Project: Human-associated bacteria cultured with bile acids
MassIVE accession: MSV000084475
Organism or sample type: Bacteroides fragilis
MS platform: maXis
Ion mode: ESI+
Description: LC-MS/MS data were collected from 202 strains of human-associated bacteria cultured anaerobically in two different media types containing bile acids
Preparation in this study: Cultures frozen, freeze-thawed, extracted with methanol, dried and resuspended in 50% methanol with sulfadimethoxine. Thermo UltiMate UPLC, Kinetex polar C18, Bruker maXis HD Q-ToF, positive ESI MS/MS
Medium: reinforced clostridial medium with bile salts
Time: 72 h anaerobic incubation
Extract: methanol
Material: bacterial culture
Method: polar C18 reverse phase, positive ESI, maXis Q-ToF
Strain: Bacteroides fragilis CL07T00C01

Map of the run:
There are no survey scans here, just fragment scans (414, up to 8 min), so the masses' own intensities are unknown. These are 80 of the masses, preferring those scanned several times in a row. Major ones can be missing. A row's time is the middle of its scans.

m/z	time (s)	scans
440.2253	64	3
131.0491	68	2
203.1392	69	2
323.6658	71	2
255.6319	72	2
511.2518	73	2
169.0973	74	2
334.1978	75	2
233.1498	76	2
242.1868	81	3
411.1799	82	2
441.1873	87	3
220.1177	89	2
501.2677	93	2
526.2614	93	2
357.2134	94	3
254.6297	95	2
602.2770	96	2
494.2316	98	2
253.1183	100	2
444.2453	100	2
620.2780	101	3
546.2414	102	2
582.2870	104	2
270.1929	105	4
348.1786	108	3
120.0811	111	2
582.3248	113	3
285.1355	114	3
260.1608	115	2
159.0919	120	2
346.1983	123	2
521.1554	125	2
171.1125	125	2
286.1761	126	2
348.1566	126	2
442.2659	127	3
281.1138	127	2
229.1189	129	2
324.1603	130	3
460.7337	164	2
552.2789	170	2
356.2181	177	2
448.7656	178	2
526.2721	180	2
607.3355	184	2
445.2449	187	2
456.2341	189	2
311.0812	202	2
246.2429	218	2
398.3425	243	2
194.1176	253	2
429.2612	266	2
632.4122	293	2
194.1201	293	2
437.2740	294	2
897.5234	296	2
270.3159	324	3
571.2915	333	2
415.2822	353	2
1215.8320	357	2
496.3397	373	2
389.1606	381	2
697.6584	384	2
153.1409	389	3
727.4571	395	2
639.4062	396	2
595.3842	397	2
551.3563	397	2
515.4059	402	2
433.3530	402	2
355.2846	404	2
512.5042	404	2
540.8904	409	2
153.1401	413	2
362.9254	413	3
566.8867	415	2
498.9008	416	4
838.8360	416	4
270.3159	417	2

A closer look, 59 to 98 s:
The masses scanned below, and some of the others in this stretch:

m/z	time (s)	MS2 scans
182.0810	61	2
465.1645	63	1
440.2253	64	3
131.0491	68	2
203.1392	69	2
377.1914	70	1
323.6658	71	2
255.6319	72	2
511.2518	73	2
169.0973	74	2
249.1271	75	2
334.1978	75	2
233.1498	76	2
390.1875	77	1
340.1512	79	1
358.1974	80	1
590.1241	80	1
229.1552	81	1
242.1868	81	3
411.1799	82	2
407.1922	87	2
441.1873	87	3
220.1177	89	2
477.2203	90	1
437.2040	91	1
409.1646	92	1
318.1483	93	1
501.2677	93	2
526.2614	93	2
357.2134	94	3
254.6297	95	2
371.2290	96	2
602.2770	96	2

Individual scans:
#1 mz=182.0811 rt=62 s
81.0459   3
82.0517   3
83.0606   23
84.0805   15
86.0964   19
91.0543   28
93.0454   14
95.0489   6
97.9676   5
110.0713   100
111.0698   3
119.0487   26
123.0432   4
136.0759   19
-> Likely formula C9H11NO3 ([M+H]+, ion C9H12NO3+).

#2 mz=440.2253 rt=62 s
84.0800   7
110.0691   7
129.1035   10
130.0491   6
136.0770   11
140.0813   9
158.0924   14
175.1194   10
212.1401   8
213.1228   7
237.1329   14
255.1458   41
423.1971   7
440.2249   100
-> Likely formula C18H29N7O6 ([M+H]+, ion C18H30N7O6+). Confidence 0.82.
Annotated peaks: 84.0800 C5H10N+ | 130.0491 C5H8NO3+ | 140.0813 C6H10N3O+ | 158.0924 C6H12N3O2+ | 175.1194 C6H15N4O2+ | 212.1401 C10H18N3O2+ | 213.1228 C10H17N2O3+ | 237.1329 C10H21O6+ | 255.1458 C11H19N4O3+ | 423.1971 C18H27N6O6+ | 440.2249 C18H30N7O6+ (precursor)
Ranked candidates for C18H29N7O6 [M+H]+: N=C(N)NCCCC(NC(=O)C1CCCN1C(=O)CNC(=O)C1CCC(=O)N1)C(=O)O (in silico): 12% | not listed: 88%

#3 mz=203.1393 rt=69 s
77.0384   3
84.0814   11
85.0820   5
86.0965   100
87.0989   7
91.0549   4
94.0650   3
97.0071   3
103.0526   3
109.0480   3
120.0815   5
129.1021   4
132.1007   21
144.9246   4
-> Likely formula C9H18N2O3 ([M+H]+, ion C9H19N2O3+). Confidence 0.80. Class: Carboxylic acids and derivatives. This scan alone may not settle the call.
Annotated peaks: 84.0814 C5H10N+ | 86.0965 C5H12N+ | 120.0815 C8H10N+

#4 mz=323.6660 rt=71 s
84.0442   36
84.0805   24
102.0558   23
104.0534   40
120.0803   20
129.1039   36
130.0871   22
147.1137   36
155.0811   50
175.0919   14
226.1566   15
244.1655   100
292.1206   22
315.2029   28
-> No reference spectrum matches. No confident formula. Small ions: 120.0803 C8H10N+, 102.0558 C4H8NO2+, 84.0805 C5H10N+, 84.0442 C4H6NO+. Possible markers: 120.0803 (phenylalanine immonium), 84.0805 (lysine or pipecolate immonium), 84.0442 (glutamate or glutamine fragment).

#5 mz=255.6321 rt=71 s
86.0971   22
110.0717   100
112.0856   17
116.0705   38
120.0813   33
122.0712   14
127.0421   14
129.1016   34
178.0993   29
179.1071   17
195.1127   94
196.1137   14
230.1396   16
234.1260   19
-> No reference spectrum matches. No confident formula.

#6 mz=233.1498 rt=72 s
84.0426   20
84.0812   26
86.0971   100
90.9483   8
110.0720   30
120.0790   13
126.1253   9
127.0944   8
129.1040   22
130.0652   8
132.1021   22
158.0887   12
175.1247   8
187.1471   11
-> Likely formula C10H20N2O4 ([M+H]+, ion C10H21N2O4+). Confidence 0.79. Class: Carboxylic acids and derivatives.
Annotated peaks: 84.0812 C5H10N+ | 86.0971 C5H12N+ | 130.0652 C9H8N+ | 132.1021 C6H14NO2+

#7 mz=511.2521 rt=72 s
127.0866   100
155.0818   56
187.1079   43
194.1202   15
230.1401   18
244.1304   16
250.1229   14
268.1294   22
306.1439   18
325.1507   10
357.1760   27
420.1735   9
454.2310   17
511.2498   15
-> Tentatively CC(NC(=O)C1CCCN1C(=O)CNC(=O)C1CC(O)CN1C(=O)C1CCCN1C(=O)CN)C(=O)O or a related isomer (C22H34N6O8, [M+H]+). Confidence 0.68. Class: Polypeptides.
Annotated peaks: 127.0866 C6H11N2O+ | 155.0818 C7H11N2O2+ | 187.1079 C8H15N2O3+ | 250.1229 C17H16NO+ | 268.1294 C12H18N3O4+ | 306.1439 C15H20N3O4+ | 325.1507 C14H21N4O5+ | 357.1760 C15H25N4O6+ | 454.2310 C20H32N5O7+ | 511.2498 C22H35N6O8+ (precursor)

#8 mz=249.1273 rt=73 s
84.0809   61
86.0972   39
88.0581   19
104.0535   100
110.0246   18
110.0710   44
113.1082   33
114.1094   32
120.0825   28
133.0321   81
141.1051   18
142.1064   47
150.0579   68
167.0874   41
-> Likely formula C10H20N2O3S ([M+H]+, ion C10H21N2O3S+). Confidence 0.78. Class: Carboxylic acids and derivatives. This scan alone may not settle the call.
Annotated peaks: 84.0809 C5H10N+ | 86.0972 C5H12N+ | 104.0535 C4H10NS+ | 110.0246 C5H4NO2+ | 113.1082 C6H13N2+ | 133.0321 C5H9O2S+ | 150.0579 C5H12NO2S+

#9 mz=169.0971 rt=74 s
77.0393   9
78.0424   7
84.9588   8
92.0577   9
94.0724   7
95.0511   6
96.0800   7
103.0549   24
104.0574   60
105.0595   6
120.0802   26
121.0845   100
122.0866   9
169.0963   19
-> Best ion formula, uncertain: C8H13N2O2+.

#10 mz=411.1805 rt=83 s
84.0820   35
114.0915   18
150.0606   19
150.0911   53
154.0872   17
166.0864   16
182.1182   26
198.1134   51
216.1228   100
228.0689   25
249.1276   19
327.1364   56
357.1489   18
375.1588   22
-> Likely formula C16H30N2O8S ([M+H]+, ion C16H31N2O8S+). Confidence 0.85.
Annotated peaks: 114.0915 C6H12NO+ | 150.0911 C9H12NO+ | 154.0872 C8H12NO2+ | 166.0864 C9H12NO2+ | 182.1182 C10H16NO2+ | 198.1134 C10H16NO3+ | 216.1228 C10H18NO4+ | 249.1276 C10H21N2O3S+ | 327.1364 C15H23N2O4S+ | 357.1489 C16H25N2O5S+ | 375.1588 C16H27N2O6S+
Ranked candidates for C16H30N2O8S [M+H]+: CSCCC(NC(=O)C(NCC(=O)C(O)C(O)C(O)CO)C(C)C)C(=O)O (in silico): 9% | CSCCC(NC(=O)C(NCC1(O)OCC(O)C(O)C1O)C(C)C)C(=O)O (in silico): 4% | not listed: 87%

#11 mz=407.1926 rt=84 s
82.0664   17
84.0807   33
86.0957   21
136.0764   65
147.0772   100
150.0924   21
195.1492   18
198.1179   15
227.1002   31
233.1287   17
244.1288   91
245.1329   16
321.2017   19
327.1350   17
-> Likely formula C19H26N4O6 ([M+H]+, ion C19H27N4O6+). Confidence 0.78.
Annotated peaks: 84.0807 C5H10N+ | 86.0957 C5H12N+ | 136.0764 C8H10NO+ | 147.0772 C5H11N2O3+ | 150.0924 C9H12NO+ | 195.1492 C11H19N2O+ | 233.1287 C13H17N2O2+ | 244.1288 C10H18N3O4+ | 327.1350 C18H19N2O4+
Ranked candidates: Tyr-Pro-Gln, NC(=O)CCC(NC(=O)C1CCCN1C(=O)C(N)Cc1ccc(O)cc1)C(=O)O as [M+H]+: 32% | tyrosylaspartyllysine, NCCCCC(NC(=O)C(CC(=O)O)NC(=O)C(N)Cc1ccc(O)cc1)C(=O)O as [M+H-H2O]+: 3% | not listed: 65%

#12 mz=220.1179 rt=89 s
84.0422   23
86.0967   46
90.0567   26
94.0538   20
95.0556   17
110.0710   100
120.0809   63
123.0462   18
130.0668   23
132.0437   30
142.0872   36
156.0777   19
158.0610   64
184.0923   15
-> Best ion formula, uncertain: C9H18NO5+. Some main peaks are unassigned, so the spectrum may be mixed.

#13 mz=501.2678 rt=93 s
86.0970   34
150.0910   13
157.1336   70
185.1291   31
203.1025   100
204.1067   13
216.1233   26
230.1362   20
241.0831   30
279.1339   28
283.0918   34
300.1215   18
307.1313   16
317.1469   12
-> Likely formula C21H36N6O8 ([M+H]+, ion C21H37N6O8+). Confidence 0.90. Class: Polypeptides.
Annotated peaks: 86.0970 C5H12N+ | 150.0910 C9H12NO+ | 157.1336 C8H17N2O+ | 185.1291 C9H17N2O2+ | 203.1025 C8H15N2O4+ | 279.1339 C14H19N2O4+ | 283.0918 C12H15N2O6+ | 300.1215 C14H20O7+•

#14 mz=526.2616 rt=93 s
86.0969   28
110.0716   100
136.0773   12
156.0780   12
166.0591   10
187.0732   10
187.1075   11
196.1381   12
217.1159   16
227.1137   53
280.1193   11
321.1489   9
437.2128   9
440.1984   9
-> Tentatively CC(C)CC(NC(=O)CNC(=O)C(N)CCC(=O)O)C(=O)NC(Cc1cnc[nH]1)C(=O)NC(C)C(=O)O or a related isomer (C22H35N7O8, [M+H]+). Confidence 0.50. Class: Polypeptides.
Annotated peaks: 86.0969 C5H12N+ | 110.0716 C5H8N3+ | 187.0732 C8H7N6+ | 187.1075 C8H15N2O3+ | 437.2128 C19H29N6O6+
Ranked candidates for C22H35N7O8 [M+H]+: CC(C)CC(NC(=O)CNC(=O)C(N)CCC(=O)O)C(=O)NC(Cc1cnc[nH]1)C(=O)NC(C)C(=O)O: 12% | not listed: 88%

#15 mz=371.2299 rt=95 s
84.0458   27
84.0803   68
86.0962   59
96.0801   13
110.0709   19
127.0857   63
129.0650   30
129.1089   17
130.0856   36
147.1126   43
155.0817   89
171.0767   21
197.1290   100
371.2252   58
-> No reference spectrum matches. No confident formula. Small ions: 147.1126 C6H15N2O2+, 110.0709 C5H8N3+, 96.0801 C6H10N+, 86.0962 C5H12N+, 84.0803 C5H10N+. Possible markers: 110.0709 (histidine immonium), 86.0962 (leucine or isoleucine immonium), 84.0803 (lysine or pipecolate immonium).

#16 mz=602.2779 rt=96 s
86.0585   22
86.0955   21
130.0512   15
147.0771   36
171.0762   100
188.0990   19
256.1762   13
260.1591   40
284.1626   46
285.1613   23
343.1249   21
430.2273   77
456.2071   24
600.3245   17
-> Likely formula C24H39N7O11 ([M+H]+, ion C24H40N7O11+). This scan alone may not settle the call. Confidence 0.88.
Annotated peaks: 86.0955 C5H12N+ | 147.0771 C5H11N2O3+ | 171.0762 C7H11N2O3+ | 256.1762 C11H22N5O2+ | 284.1626 C14H18N7+ | 285.1613 C17H21N2O2+

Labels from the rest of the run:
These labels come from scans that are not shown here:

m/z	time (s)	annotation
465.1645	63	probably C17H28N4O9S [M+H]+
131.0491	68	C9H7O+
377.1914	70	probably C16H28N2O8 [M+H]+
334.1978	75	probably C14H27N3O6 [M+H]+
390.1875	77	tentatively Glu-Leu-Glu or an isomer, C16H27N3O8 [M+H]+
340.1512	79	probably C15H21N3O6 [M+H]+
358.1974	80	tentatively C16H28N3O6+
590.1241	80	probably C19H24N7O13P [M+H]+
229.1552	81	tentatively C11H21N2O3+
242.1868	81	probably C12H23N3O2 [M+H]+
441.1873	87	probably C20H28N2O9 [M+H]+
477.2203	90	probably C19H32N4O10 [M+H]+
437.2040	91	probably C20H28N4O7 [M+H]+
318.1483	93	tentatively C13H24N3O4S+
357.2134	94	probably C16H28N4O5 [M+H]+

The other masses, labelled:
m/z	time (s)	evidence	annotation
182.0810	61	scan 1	probably C9H11NO3 [M+H]+
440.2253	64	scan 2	probably C18H29N7O6 [M+H]+
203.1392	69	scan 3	probably C9H18N2O3 [M+H]+
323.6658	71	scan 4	unknown
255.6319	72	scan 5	unknown
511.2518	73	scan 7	tentatively CC(NC(=O)C1CCCN1C(=O)CNC(=O)C1CC(O)CN1C(=O)C1CCCN1C(=O)CN)C(=O)O or an isomer, C22H34N6O8 [M+H]+
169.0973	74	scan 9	tentatively C8H13N2O2+
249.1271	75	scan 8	probably C10H20N2O3S [M+H]+
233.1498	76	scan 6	probably C10H20N2O4 [M+H]+
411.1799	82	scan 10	probably C16H30N2O8S [M+H]+
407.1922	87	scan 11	probably C19H26N4O6 [M+H]+
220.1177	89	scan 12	tentatively C9H18NO5+ (the spectrum may be mixed)
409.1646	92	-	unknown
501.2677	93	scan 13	probably C21H36N6O8 [M+H]+
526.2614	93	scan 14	tentatively CC(C)CC(NC(=O)CNC(=O)C(N)CCC(=O)O)C(=O)NC(Cc1cnc[nH]1)C(=O)NC(C)C(=O)O or an isomer, C22H35N7O8 [M+H]+
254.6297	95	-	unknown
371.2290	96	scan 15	unknown
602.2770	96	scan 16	probably C24H39N7O11 [M+H]+